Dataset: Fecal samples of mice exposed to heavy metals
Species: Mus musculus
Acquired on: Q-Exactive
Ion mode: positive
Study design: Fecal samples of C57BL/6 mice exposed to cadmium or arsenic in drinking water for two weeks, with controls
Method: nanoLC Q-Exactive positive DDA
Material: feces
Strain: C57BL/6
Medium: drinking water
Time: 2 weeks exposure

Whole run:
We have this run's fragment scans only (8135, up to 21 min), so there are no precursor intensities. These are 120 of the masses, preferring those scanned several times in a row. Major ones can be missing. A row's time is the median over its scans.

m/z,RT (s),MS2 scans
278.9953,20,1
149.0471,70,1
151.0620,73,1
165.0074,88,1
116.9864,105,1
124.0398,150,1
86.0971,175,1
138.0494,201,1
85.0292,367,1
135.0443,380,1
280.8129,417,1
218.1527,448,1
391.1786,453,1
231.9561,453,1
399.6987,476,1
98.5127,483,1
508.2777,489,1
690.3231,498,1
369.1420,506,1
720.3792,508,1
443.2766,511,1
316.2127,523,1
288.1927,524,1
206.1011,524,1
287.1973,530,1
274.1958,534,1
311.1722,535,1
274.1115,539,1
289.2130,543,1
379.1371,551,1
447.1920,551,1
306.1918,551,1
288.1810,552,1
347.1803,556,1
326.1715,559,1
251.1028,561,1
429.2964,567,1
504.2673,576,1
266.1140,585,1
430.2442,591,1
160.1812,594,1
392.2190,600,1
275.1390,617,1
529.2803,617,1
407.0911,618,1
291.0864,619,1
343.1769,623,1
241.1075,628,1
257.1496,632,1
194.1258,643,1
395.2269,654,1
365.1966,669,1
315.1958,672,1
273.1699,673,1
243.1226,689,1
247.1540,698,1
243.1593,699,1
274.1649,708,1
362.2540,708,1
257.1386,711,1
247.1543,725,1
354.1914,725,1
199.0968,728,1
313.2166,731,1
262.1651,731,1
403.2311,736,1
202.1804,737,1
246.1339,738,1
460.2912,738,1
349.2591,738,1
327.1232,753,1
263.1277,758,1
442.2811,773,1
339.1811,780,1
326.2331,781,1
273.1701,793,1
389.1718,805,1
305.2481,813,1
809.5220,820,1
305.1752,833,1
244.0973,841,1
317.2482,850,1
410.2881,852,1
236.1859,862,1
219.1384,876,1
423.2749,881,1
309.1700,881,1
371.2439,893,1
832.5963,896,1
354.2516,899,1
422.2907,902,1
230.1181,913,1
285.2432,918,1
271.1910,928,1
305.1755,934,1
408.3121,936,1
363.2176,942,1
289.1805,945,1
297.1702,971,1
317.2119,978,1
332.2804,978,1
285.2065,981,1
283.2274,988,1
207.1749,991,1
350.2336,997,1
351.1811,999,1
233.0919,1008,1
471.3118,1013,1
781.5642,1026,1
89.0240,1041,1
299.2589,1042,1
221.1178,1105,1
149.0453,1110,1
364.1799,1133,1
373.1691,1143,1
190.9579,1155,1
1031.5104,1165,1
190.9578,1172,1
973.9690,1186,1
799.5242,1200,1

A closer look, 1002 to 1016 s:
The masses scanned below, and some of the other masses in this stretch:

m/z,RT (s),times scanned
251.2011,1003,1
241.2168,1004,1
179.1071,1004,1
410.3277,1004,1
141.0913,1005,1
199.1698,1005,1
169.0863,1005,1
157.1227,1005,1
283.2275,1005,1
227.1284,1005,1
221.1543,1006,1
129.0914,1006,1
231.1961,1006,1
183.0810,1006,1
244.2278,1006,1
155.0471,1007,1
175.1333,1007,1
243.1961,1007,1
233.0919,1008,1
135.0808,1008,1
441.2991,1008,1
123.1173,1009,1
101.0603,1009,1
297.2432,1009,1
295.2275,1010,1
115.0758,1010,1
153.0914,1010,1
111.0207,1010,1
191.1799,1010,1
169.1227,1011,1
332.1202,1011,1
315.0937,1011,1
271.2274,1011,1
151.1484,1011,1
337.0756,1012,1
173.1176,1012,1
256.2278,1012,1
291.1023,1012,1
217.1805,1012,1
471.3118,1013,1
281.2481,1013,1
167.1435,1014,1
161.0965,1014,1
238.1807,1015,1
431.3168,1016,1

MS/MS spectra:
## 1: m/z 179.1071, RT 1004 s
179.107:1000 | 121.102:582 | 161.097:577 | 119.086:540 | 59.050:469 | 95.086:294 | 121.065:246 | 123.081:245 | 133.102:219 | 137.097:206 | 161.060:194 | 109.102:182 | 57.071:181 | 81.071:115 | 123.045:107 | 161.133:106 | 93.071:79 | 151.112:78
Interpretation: Composition C11H15O2+; not identified further.
Peak formulas, by exact mass:
- 57.071 C4H9+ (C7H6O2 lost)
- 59.050 C3H7O+ (C8H8O lost)
- 81.071 C6H9+ (C5H6O2 lost)
- 93.071 C7H9+ (C4H6O2 lost)
- 95.086 C7H11+ (C4H4O2 lost)
- 109.102 C8H13+ (C3H2O2 lost)
- 119.086 C9H11+ (C2H4O2 lost)
- 121.065 C8H9O+ (C3H6O lost)
- 121.102 C9H13+ (C2H2O2 lost)
- 123.045 C7H7O2+ (C4H8 lost)
- 123.081 C8H11O+ (C3H4O lost)
- 133.102 C10H13+ (CH2O2 lost)
- 137.097 C9H13O+ (C2H2O lost)
- 151.112 C10H15O+ (CO lost)
- 161.097 C11H13O+ (H2O lost)
- 179.107 C11H15O2+ (precursor)

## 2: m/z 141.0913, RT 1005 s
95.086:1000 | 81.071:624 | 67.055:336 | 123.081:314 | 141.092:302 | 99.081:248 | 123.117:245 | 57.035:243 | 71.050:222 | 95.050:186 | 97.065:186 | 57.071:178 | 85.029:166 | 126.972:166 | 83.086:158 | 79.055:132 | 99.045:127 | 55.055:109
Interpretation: Ion C8H13O2+, likely [M+H]+ of C8H12O2; structure open.
Peak formulas, by exact mass:
- 55.055 C4H7+ (C4H6O2 lost)
- 57.035 C3H5O+ (C5H8O lost)
- 57.071 C4H9+ (C4H4O2 lost)
- 67.055 C5H7+ (C3H6O2 lost)
- 71.050 C4H7O+ (C4H6O lost)
- 79.055 C6H7+ (C2H6O2 lost)
- 81.071 C6H9+ (C2H4O2 lost)
- 83.086 C6H11+ (C2H2O2 lost)
- 85.029 C4H5O2+ (C4H8 lost)
- 95.050 C6H7O+ (C2H6O lost)
- 95.086 C7H11+ (CH2O2 lost)
- 97.065 C6H9O+ (C2H4O lost)
- 99.045 C5H7O2+ (C3H6 lost)
- 99.081 C6H11O+ (C2H2O lost)
- 123.081 C8H11O+ (H2O lost)
- 141.092 C8H13O2+ (precursor)

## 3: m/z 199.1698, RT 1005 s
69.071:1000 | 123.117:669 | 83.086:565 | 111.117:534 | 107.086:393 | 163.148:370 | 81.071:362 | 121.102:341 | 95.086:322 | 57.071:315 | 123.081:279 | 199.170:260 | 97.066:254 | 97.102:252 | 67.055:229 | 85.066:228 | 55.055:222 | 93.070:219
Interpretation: Composition C12H23O2+; not identified further.
Peak formulas, by exact mass:
- 55.055 C4H7+ (C8H16O2 lost)
- 57.071 C4H9+ (C8H14O2 lost)
- 67.055 C5H7+ (C7H16O2 lost)
- 69.071 C5H9+ (C7H14O2 lost)
- 81.071 C6H9+ (C6H14O2 lost)
- 83.086 C6H11+ (C6H12O2 lost)
- 85.066 C5H9O+ (C7H14O lost)
- 93.070 C7H9+
- 95.086 C7H11+ (C5H12O2 lost)
- 97.066 C6H9O+ (C6H14O lost)
- 97.102 C7H13+ (C5H10O2 lost)
- 107.086 C8H11+
- 111.117 C8H15+ (C4H8O2 lost)
- 121.102 C9H13+
- 123.117 C9H15+ (C3H8O2 lost)
- 163.148 C12H19+ (2 H2O lost)
- 199.170 C12H23O2+ (precursor)

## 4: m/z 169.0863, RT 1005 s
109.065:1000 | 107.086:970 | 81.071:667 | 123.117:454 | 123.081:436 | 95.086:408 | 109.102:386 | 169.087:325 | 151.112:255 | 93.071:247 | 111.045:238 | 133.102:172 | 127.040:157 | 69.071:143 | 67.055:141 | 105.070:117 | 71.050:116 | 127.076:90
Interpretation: Ion C9H13O3+, likely [M+H]+ of C9H12O3; structure open.
Peak formulas, by exact mass:
- 67.055 C5H7+ (C4H6O3 lost)
- 69.071 C5H9+ (C4H4O3 lost)
- 71.050 C4H7O+ (C5H6O2 lost)
- 81.071 C6H9+ (C3H4O3 lost)
- 93.071 C7H9+ (C2H4O3 lost)
- 95.086 C7H11+ (C2H2O3 lost)
- 105.070 C8H9+ (CH2O2 + H2O lost)
- 107.086 C8H11+ (CH2O3 lost)
- 109.065 C7H9O+ (C2H4O2 lost)
- 111.045 C6H7O2+ (C3H6O lost)
- 123.081 C8H11O+ (CH2O2 lost)
- 127.040 C6H7O3+ (C3H6 lost)
- 127.076 C7H11O2+ (C2H2O lost)
- 169.087 C9H13O3+ (precursor)

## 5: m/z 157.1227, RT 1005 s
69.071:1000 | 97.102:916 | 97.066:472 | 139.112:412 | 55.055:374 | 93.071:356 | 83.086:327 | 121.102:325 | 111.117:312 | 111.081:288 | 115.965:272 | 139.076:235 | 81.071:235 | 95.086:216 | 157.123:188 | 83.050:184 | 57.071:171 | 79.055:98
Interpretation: Composition C9H17O2+; not identified further.
Peak formulas, by exact mass:
- 55.055 C4H7+ (C5H10O2 lost)
- 57.071 C4H9+ (C5H8O2 lost)
- 69.071 C5H9+ (C4H8O2 lost)
- 79.055 C6H7+
- 81.071 C6H9+ (C3H8O2 lost)
- 83.050 C5H7O+ (C4H10O lost)
- 83.086 C6H11+ (C3H6O2 lost)
- 93.071 C7H9+
- 95.086 C7H11+ (C2H6O2 lost)
- 97.066 C6H9O+ (C3H8O lost)
- 97.102 C7H13+ (C2H4O2 lost)
- 111.081 C7H11O+ (C2H6O lost)
- 111.117 C8H15+ (CH2O2 lost)
- 121.102 C9H13+ (2 H2O lost)
- 139.112 C9H15O+ (H2O lost)
- 157.123 C9H17O2+ (precursor)

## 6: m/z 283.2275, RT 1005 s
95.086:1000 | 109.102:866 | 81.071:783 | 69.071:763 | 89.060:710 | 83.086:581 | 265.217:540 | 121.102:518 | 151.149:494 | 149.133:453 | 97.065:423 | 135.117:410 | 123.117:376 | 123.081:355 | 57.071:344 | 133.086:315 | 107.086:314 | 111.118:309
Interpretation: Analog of FA 16:1; mass difference +27.9949, +CO. 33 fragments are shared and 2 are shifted. Likely C17H30O3, observed as [M+H]+. The formula is firmer than the structure.
Peak formulas, by exact mass:
- 57.071 C4H9+
- 69.071 C5H9+
- 81.071 C6H9+
- 83.086 C6H11+
- 95.086 C7H11+ (C10H20O3 lost)
- 97.065 C6H9O+ (C11H22O2 lost)
- 107.086 C8H11+ (C9H20O3 lost)
- 109.102 C8H13+ (C9H18O3 lost)
- 111.118 C8H15+ (C9H16O3 lost)
- 121.102 C9H13+ (C8H18O3 lost)
- 123.081 C8H11O+ (C9H20O2 lost)
- 123.117 C9H15+ (C8H16O3 lost)
- 135.117 C10H15+ (C7H16O3 lost)
- 149.133 C11H17+ (C6H14O3 lost)
- 151.149 C11H19+ (C6H12O3 lost)
- 265.217 C17H29O2+ (H2O lost)

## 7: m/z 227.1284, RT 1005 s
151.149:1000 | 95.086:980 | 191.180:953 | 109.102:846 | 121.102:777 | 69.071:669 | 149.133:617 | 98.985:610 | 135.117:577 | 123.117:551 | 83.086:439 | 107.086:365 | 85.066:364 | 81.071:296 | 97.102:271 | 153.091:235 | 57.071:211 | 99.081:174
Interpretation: Ion C12H19O4+, likely [M+H]+ of C12H18O4; structure open.
Peak formulas, by exact mass:
- 57.071 C4H9+ (C8H10O4 lost)
- 69.071 C5H9+ (C7H10O4 lost)
- 81.071 C6H9+ (C6H10O4 lost)
- 83.086 C6H11+ (C6H8O4 lost)
- 85.066 C5H9O+ (C7H10O3 lost)
- 95.086 C7H11+ (C5H8O4 lost)
- 97.102 C7H13+ (C5H6O4 lost)
- 99.081 C6H11O+ (C6H8O3 lost)
- 107.086 C8H11+ (C4H8O4 lost)
- 109.102 C8H13+ (C4H6O4 lost)
- 121.102 C9H13+ (C3H6O4 lost)
- 123.117 C9H15+ (C3H4O4 lost)
- 135.117 C10H15+ (C2H4O4 lost)
- 149.133 C11H17+ (CH2O4 lost)
- 153.091 C9H13O2+ (C3H6O2 lost)

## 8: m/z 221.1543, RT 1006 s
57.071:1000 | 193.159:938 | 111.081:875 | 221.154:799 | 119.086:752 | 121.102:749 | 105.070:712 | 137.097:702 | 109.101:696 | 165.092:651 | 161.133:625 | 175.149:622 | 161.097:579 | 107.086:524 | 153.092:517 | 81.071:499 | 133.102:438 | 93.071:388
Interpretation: Composition C14H21O2+; not identified further.
Peak formulas, by exact mass:
- 57.071 C4H9+ (C10H12O2 lost)
- 81.071 C6H9+ (C8H12O2 lost)
- 93.071 C7H9+ (C7H12O2 lost)
- 105.070 C8H9+ (C6H12O2 lost)
- 107.086 C8H11+ (C6H10O2 lost)
- 109.101 C8H13+ (C6H8O2 lost)
- 111.081 C7H11O+ (C7H10O lost)
- 119.086 C9H11+ (C5H10O2 lost)
- 121.102 C9H13+ (C5H8O2 lost)
- 133.102 C10H13+ (C4H8O2 lost)
- 137.097 C9H13O+ (C5H8O lost)
- 153.092 C9H13O2+ (C5H8 lost)
- 161.097 C11H13O+ (C3H8O lost)
- 161.133 C12H17+ (C2H4O2 lost)
- 165.092 C10H13O2+ (C4H8 lost)
- 175.149 C13H19+ (CH2O2 lost)
- 193.159 C13H21O+ (CO lost)
- 221.154 C14H21O2+ (precursor)

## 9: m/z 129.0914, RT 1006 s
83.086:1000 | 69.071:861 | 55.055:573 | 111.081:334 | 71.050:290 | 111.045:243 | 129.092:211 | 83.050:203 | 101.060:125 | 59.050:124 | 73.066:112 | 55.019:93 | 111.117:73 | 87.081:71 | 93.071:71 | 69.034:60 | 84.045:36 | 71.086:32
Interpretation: Ion C7H13O2+, likely [M+H]+ of C7H12O2; structure open.
Peak formulas, by exact mass:
- 55.019 C3H3O+ (C4H10O lost)
- 55.055 C4H7+ (C3H6O2 lost)
- 59.050 C3H7O+ (C4H6O lost)
- 69.034 C4H5O+ (C3H8O lost)
- 69.071 C5H9+ (C2H4O2 lost)
- 71.050 C4H7O+ (C3H6O lost)
- 73.066 C4H9O+ (C3H4O lost)
- 83.050 C5H7O+ (C2H6O lost)
- 83.086 C6H11+ (CH2O2 lost)
- 87.081 C5H11O+ (C2H2O lost)
- 93.071 C7H9+ (2 H2O lost)
- 101.060 C5H9O2+ (C2H4 lost)
- 111.081 C7H11O+ (H2O lost)
- 129.092 C7H13O2+ (precursor)

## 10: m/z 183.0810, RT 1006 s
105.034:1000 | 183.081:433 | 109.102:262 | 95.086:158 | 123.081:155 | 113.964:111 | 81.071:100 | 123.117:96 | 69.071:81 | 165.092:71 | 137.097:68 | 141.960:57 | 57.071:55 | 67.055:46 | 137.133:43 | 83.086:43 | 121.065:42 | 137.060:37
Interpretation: [M+H]+ of C13H10O, probably Benzophenone, O=C(c1ccccc1)c1ccccc1.
Ranked candidates for C13H10O [M+H]+:
- Benzophenone, O=C(c1ccccc1)c1ccccc1, p=71%
- not listed, p=29%
Peak formulas, by exact mass:
- 67.055 C5H7+ (C8H4O lost)
- 105.034 C7H5O+ benzoyl
- 183.081 C13H11O+ (precursor)

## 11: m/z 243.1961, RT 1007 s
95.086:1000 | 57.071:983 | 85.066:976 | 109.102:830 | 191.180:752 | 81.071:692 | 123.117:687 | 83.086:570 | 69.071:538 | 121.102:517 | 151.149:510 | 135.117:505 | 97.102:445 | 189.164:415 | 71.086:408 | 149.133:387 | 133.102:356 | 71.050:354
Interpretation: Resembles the [M+H]+ spectrum of FA 14:1 (m/z 227.2006); the precursor differs by +O. 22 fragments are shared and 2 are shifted. Likely C14H26O3, observed as [M+H]+. Treat the relationship as a lead only.
Peak formulas, by exact mass:
- 57.071 C4H9+ (C10H18O3 lost)
- 69.071 C5H9+ (C9H18O3 lost)
- 71.050 C4H7O+ (C10H20O2 lost)
- 71.086 C5H11+ (C9H16O3 lost)
- 81.071 C6H9+ (C8H18O3 lost)
- 83.086 C6H11+ (C8H16O3 lost)
- 85.066 C5H9O+ (C9H18O2 lost)
- 95.086 C7H11+ (C7H16O3 lost)
- 97.102 C7H13+ (C7H14O3 lost)
- 109.102 C8H13+ (C6H14O3 lost)
- 121.102 C9H13+
- 123.117 C9H15+ (C5H12O3 lost)
- 149.133 C11H17+

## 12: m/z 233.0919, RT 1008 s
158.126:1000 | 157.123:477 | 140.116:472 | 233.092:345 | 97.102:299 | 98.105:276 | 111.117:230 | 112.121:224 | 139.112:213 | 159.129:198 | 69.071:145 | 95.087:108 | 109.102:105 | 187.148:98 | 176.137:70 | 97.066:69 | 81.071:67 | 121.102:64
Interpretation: Small ions: 109.102 C8H13+, 97.102 C7H13+, 97.066 C6H9O+, 95.087 C7H11+, 81.071 C6H9+. No formula scored well. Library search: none.

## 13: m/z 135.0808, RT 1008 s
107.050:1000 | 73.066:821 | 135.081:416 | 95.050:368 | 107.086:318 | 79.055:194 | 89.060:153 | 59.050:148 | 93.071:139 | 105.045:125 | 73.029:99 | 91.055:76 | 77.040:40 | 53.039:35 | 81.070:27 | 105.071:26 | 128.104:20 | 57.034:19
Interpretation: Composition C9H11O+; not identified further.
Peak formulas, by exact mass:
- 59.050 C3H7O+ (C6H4 lost)
- 77.040 C6H5+ (C3H6O lost)
- 79.055 C6H7+ (C3H4O lost)
- 91.055 C7H7+ (C2H4O lost)
- 93.071 C7H9+ (C2H2O lost)
- 95.050 C6H7O+ (C3H4 lost)
- 107.050 C7H7O+ (C2H4 lost)
- 107.086 C8H11+ (CO lost)
- 135.081 C9H11O+ (precursor)

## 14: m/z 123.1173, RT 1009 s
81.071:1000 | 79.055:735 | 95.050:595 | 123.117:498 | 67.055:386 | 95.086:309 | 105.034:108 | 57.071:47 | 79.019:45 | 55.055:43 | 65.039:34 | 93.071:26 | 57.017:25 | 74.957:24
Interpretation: Composition C9H15+; not identified further.
Peak formulas, by exact mass:
- 55.055 C4H7+ (C5H8 lost)
- 57.071 C4H9+ (C5H6 lost)
- 67.055 C5H7+ (C4H8 lost)
- 79.055 C6H7+ (C3H8 lost)
- 81.071 C6H9+ (C3H6 lost)
- 95.086 C7H11+ (C2H4 lost)
- 123.117 C9H15+ (precursor)

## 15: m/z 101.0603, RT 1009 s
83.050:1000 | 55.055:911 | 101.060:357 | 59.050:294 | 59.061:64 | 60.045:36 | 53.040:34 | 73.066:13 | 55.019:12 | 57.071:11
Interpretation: Ion C5H9O2+, likely [M+H]+ of C5H8O2; structure open. Class: Lactones.
Ranked candidates for C5H8O2 [M+H]+:
- Gamma-Valerolactone, CC1CCC(=O)O1, p=27%
- 4-ethyloxetan-2-one, CCC1CC(=O)O1, p=4%
- 5-valerolactone, O=C1CCCCO1, p=4%
- pent-2-enoic acid, CCC=CC(=O)O, p=4%
- not listed, p=61%
Peak formulas, by exact mass:
- 55.055 C4H7+ (CH2O2 lost)
- 59.050 C3H7O+ (C2H2O lost)
- 83.050 C5H7O+ (H2O lost)
- 101.060 C5H9O2+ (precursor)

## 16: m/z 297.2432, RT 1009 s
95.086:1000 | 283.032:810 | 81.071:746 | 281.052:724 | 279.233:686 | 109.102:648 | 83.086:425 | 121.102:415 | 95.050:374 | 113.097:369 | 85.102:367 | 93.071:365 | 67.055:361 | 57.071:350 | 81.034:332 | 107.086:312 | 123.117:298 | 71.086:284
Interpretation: Composition C18H33O3+; not identified further.
Peak formulas, by exact mass:
- 57.071 C4H9+
- 67.055 C5H7+
- 71.086 C5H11+
- 81.034 C5H5O+
- 81.071 C6H9+
- 83.086 C6H11+
- 85.102 C6H13+
- 93.071 C7H9+
- 95.050 C6H7O+
- 95.086 C7H11+
- 107.086 C8H11+ (C10H22O3 lost)
- 109.102 C8H13+ (C10H20O3 lost)
- 113.097 C7H13O+ (C11H20O2 lost)
- 121.102 C9H13+ (C9H20O3 lost)
- 123.117 C9H15+ (C9H18O3 lost)
- 279.233 C18H31O2+ (H2O lost)

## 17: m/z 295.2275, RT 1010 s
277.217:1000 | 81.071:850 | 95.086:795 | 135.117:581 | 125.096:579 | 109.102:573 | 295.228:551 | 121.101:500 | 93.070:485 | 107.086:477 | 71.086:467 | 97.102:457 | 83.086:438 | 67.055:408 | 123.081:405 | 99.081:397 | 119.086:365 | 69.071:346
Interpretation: Composition C18H31O3+; not identified further.
Peak formulas, by exact mass:
- 67.055 C5H7+
- 69.071 C5H9+
- 71.086 C5H11+
- 81.071 C6H9+
- 83.086 C6H11+
- 93.070 C7H9+
- 95.086 C7H11+
- 97.102 C7H13+ (C11H18O3 lost)
- 99.081 C6H11O+ (C12H20O2 lost)
- 107.086 C8H11+ (C10H20O3 lost)
- 109.102 C8H13+ (C10H18O3 lost)
- 119.086 C9H11+ (C9H20O3 lost)
- 121.101 C9H13+ (C9H18O3 lost)
- 123.081 C8H11O+ (C10H20O2 lost)
- 125.096 C8H13O+ (C10H18O2 lost)
- 135.117 C10H15+ (C8H16O3 lost)
- 277.217 C18H29O2+ (H2O lost)
- 295.228 C18H31O3+ (precursor)

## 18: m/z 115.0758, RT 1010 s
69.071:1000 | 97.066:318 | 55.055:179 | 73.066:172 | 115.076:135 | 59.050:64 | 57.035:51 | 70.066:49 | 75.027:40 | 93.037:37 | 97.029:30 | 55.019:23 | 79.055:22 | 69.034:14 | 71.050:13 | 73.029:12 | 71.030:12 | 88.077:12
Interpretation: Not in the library, but it fragments like Mevalolactone (CC1(O)CCOC(=O)C1) offset by -15.9949 = -O. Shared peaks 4, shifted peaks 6. Formula C6H10O2, [M+H]+. Probably one oxygen fewer (a deoxy form); the site is not known. The formula is firmer than the structure.
Peak formulas, by exact mass:
- 55.055 C4H7+ (C2H4O2 lost)
- 59.050 C3H7O+ (C3H4O lost)
- 69.034 C4H5O+ (C2H6O lost)
- 69.071 C5H9+ (CH2O2 lost)
- 71.050 C4H7O+ (C2H4O lost)
- 73.066 C4H9O+ (C2H2O lost)
- 79.055 C6H7+ (2 H2O lost)
- 97.066 C6H9O+ (H2O lost)
- 115.076 C6H11O2+ (precursor)

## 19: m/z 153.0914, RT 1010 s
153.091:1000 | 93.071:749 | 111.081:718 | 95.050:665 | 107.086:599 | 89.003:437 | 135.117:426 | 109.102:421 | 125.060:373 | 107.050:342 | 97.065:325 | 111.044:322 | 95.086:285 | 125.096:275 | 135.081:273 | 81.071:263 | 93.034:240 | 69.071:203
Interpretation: Composition C9H13O2+; not identified further.
Peak formulas, by exact mass:
- 69.071 C5H9+ (C4H4O2 lost)
- 81.071 C6H9+ (C3H4O2 lost)
- 93.034 C6H5O+ (C3H8O lost)
- 93.071 C7H9+ (C2H4O2 lost)
- 95.050 C6H7O+ (C3H6O lost)
- 95.086 C7H11+ (C2H2O2 lost)
- 97.065 C6H9O+ (C3H4O lost)
- 107.050 C7H7O+ (C2H6O lost)
- 107.086 C8H11+ (CH2O2 lost)
- 109.102 C8H13+ (CO2 lost)
- 111.044 C6H7O2+ (C3H6 lost)
- 111.081 C7H11O+ (C2H2O lost)
- 125.060 C7H9O2+ (C2H4 lost)
- 125.096 C8H13O+ (CO lost)
- 135.081 C9H11O+ (H2O lost)
- 153.091 C9H13O2+ (precursor)

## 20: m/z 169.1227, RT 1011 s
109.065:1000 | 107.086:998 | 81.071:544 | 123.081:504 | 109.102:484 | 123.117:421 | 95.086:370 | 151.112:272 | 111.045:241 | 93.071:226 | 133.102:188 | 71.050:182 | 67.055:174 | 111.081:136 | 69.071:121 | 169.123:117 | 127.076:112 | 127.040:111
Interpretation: Composition C10H17O2+; not identified further.
Peak formulas, by exact mass:
- 67.055 C5H7+ (C5H10O2 lost)
- 69.071 C5H9+ (C5H8O2 lost)
- 71.050 C4H7O+ (C6H10O lost)
- 81.071 C6H9+ (C4H8O2 lost)
- 93.071 C7H9+ (C3H8O2 lost)
- 95.086 C7H11+ (C3H6O2 lost)
- 107.086 C8H11+ (C2H6O2 lost)
- 109.065 C7H9O+ (C3H8O lost)
- 109.102 C8H13+ (C2H4O2 lost)
- 111.045 C6H7O2+ (C4H10 lost)
- 111.081 C7H11O+ (C3H6O lost)
- 123.081 C8H11O+ (C2H6O lost)
- 123.117 C9H15+ (CH2O2 lost)
- 127.076 C7H11O2+ (C3H6 lost)
- 133.102 C10H13+ (2 H2O lost)
- 151.112 C10H15O+ (H2O lost)
- 169.123 C10H17O2+ (precursor)

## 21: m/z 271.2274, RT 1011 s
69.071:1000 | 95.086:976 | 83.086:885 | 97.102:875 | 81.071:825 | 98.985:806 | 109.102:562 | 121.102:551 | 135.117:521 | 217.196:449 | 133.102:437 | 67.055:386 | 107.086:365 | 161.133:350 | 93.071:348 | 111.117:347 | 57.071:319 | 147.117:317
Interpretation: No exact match. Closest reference: FA 16:1 ([M+H]+ 255.2319), shifted by +15.9949 (+O). 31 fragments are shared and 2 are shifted. Likely C16H30O3, observed as [M+H]+. Suggests an extra oxygen (hydroxylated or oxidized form). Treat the relationship as a lead only.
Peak formulas, by exact mass:
- 57.071 C4H9+
- 67.055 C5H7+
- 69.071 C5H9+
- 81.071 C6H9+ (C10H22O3 lost)
- 83.086 C6H11+ (C10H20O3 lost)
- 93.071 C7H9+
- 95.086 C7H11+ (C9H20O3 lost)
- 97.102 C7H13+ (C9H18O3 lost)
- 107.086 C8H11+
- 109.102 C8H13+ (C8H18O3 lost)
- 111.117 C8H15+ (C8H16O3 lost)
- 121.102 C9H13+
- 135.117 C10H15+

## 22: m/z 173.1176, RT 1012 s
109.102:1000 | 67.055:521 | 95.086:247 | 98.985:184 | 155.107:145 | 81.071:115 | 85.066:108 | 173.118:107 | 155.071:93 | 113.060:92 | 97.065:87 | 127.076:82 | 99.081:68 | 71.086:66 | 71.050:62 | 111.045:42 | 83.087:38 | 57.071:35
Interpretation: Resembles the [M+H]+ spectrum of FA 9:2 (m/z 155.1067); the precursor differs by +H2O. 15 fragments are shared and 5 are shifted. Ion formula C9H17O3+. Reads as water added: a hydrated form, or a less dehydrated ion of the same compound. The scaffold is a hypothesis.
Peak formulas, by exact mass:
- 57.071 C4H9+ (C5H8O3 lost)
- 67.055 C5H7+ (C4H10O3 lost)
- 71.050 C4H7O+ (C5H10O2 lost)
- 81.071 C6H9+ (C3H8O3 lost)
- 83.087 C6H11+ (C3H6O3 lost)
- 85.066 C5H9O+ (C4H8O2 lost)
- 95.086 C7H11+ (C2H6O3 lost)
- 97.065 C6H9O+ (C3H8O2 lost)
- 99.081 C6H11O+ (C3H6O2 lost)
- 109.102 C8H13+ (CH2O2 + H2O lost)
- 113.060 C6H9O2+ (C3H8O lost)
- 127.076 C7H11O2+ (C2H6O lost)
- 155.107 C9H15O2+ (H2O lost)
- 173.118 C9H17O3+ (precursor)

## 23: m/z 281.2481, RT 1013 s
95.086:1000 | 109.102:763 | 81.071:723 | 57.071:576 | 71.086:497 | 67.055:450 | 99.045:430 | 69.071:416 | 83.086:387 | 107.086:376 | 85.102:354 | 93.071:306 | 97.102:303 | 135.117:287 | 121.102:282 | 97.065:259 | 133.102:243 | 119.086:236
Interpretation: Composition C18H33O2+; not identified further.
Ranked candidates for C18H32O2 [M+H]+:
- octadec-9-ene-2,5-dione, CCCCCCCCC=CCCCC(=O)CCC(C)=O, p=6%
- not listed, p=94%
Peak formulas, by exact mass:
- 57.071 C4H9+
- 67.055 C5H7+
- 69.071 C5H9+
- 71.086 C5H11+
- 81.071 C6H9+
- 83.086 C6H11+ (C12H22O2 lost)
- 85.102 C6H13+ (C12H20O2 lost)
- 93.071 C7H9+ (C11H24O2 lost)
- 95.086 C7H11+ (C11H22O2 lost)
- 97.065 C6H9O+ (C12H24O lost)
- 97.102 C7H13+ (C11H20O2 lost)
- 99.045 C5H7O2+ (C13H26 lost)
- 107.086 C8H11+ (C10H22O2 lost)
- 109.102 C8H13+ (C10H20O2 lost)
- 119.086 C9H11+
- 121.102 C9H13+ (C9H20O2 lost)
- 133.102 C10H13+
- 135.117 C10H15+ (C8H18O2 lost)

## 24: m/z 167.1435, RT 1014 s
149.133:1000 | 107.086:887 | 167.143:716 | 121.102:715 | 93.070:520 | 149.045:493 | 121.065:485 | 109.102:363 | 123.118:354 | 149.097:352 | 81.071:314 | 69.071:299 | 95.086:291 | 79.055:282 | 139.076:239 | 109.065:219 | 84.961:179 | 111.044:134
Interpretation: Composition C11H19O+; not identified further.
Peak formulas, by exact mass:
- 69.071 C5H9+ (C6H10O lost)
- 79.055 C6H7+ (C5H12O lost)
- 81.071 C6H9+ (C5H10O lost)
- 93.070 C7H9+ (C4H10O lost)
- 95.086 C7H11+ (C4H8O lost)
- 107.086 C8H11+ (C3H8O lost)
- 109.065 C7H9O+ (C4H10 lost)
- 109.102 C8H13+ (C3H6O lost)
- 121.102 C9H13+ (C2H6O lost)
- 123.118 C9H15+ (C2H4O lost)
- 149.133 C11H17+ (H2O lost)
- 167.143 C11H19O+ (precursor)

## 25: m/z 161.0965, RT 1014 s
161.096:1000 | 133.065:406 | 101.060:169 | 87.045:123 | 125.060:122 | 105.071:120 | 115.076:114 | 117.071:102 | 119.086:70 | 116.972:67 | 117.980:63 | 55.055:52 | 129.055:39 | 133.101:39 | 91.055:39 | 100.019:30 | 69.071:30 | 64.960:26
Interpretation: Composition C11H13O+; not identified further.
Ranked candidates for C11H14O2 [M+H-H2O]+:
- 3-(4-ethylphenyl)propanoic Acid, CCc1ccc(CCC(=O)O)cc1, p=11%
- Ethyl 3-phenylpropionate, CCOC(=O)CCc1ccccc1, p=4%
- not listed, p=85%
Peak formulas, by exact mass:
- 55.055 C4H7+ (C7H6O lost)
- 69.071 C5H9+ (C6H4O lost)
- 91.055 C7H7+ (C4H6O lost)
- 105.071 C8H9+ (C3H4O lost)
- 117.071 C9H9+ (C2H4O lost)
- 119.086 C9H11+ (C2H2O lost)
- 133.065 C9H9O+ (C2H4 lost)
- 133.101 C10H13+ (CO lost)
- 161.096 C11H13O+ (precursor)

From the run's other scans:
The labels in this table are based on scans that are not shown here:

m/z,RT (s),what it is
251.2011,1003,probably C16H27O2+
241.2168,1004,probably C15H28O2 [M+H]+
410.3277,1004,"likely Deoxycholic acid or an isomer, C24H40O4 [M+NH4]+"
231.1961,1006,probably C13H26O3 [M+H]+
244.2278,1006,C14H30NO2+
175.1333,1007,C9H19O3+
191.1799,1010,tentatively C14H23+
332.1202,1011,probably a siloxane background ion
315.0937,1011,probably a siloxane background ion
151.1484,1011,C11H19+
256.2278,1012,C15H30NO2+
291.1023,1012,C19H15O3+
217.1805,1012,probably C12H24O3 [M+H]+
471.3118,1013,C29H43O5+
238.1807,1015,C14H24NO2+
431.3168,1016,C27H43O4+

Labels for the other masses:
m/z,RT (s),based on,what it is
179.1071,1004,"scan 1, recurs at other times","C11H15O2+ (perhaps background, or a peak's tail)"
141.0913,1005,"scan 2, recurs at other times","probably C8H12O2 [M+H]+ (perhaps background, or a peak's tail)"
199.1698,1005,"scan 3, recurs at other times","C12H23O2+ (perhaps background, or a peak's tail)"
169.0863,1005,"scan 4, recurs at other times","probably C9H12O3 [M+H]+ (perhaps background, or a peak's tail)"
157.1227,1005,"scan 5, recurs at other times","C9H17O2+ (perhaps background, or a peak's tail)"
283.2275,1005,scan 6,probably C17H30O3 [M+H]+
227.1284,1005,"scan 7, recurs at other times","probably C12H18O4 [M+H]+ (perhaps background, or a peak's tail)"
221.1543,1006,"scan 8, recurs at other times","C14H21O2+ (perhaps background, or a peak's tail)"
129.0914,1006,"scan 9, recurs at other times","probably C7H12O2 [M+H]+ (perhaps background, or a peak's tail)"
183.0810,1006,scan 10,"likely Benzophenone, C13H10O [M+H]+, usually a lab contaminant"
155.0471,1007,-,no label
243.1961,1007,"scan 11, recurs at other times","probably C14H26O3 [M+H]+ (perhaps background, or a peak's tail)"
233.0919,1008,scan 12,no label
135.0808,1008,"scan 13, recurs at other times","C9H11O+ (perhaps background, or a peak's tail)"
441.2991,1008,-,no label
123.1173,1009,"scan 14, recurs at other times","C9H15+ (perhaps background, or a peak's tail)"
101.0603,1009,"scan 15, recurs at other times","probably C5H8O2 [M+H]+ (perhaps background, or a peak's tail)"
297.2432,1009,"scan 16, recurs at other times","C18H33O3+ (perhaps background, or a peak's tail)"
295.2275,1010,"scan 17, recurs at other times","C18H31O3+ (perhaps background, or a peak's tail)"
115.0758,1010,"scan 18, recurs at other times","probably C6H10O2 [M+H]+ (perhaps background, or a peak's tail)"
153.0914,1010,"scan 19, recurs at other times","C9H13O2+ (perhaps background, or a peak's tail)"
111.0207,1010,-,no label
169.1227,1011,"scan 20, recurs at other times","C10H17O2+ (perhaps background, or a peak's tail)"
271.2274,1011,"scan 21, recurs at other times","probably C16H30O3 [M+H]+ (perhaps background, or a peak's tail)"
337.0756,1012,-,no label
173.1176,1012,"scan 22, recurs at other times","C9H17O3+ (perhaps background, or a peak's tail)"
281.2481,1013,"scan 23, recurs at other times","C18H33O2+ (perhaps background, or a peak's tail)"
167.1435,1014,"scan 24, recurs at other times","C11H19O+ (perhaps background, or a peak's tail)"
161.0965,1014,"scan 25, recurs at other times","C11H13O+ (perhaps background, or a peak's tail)"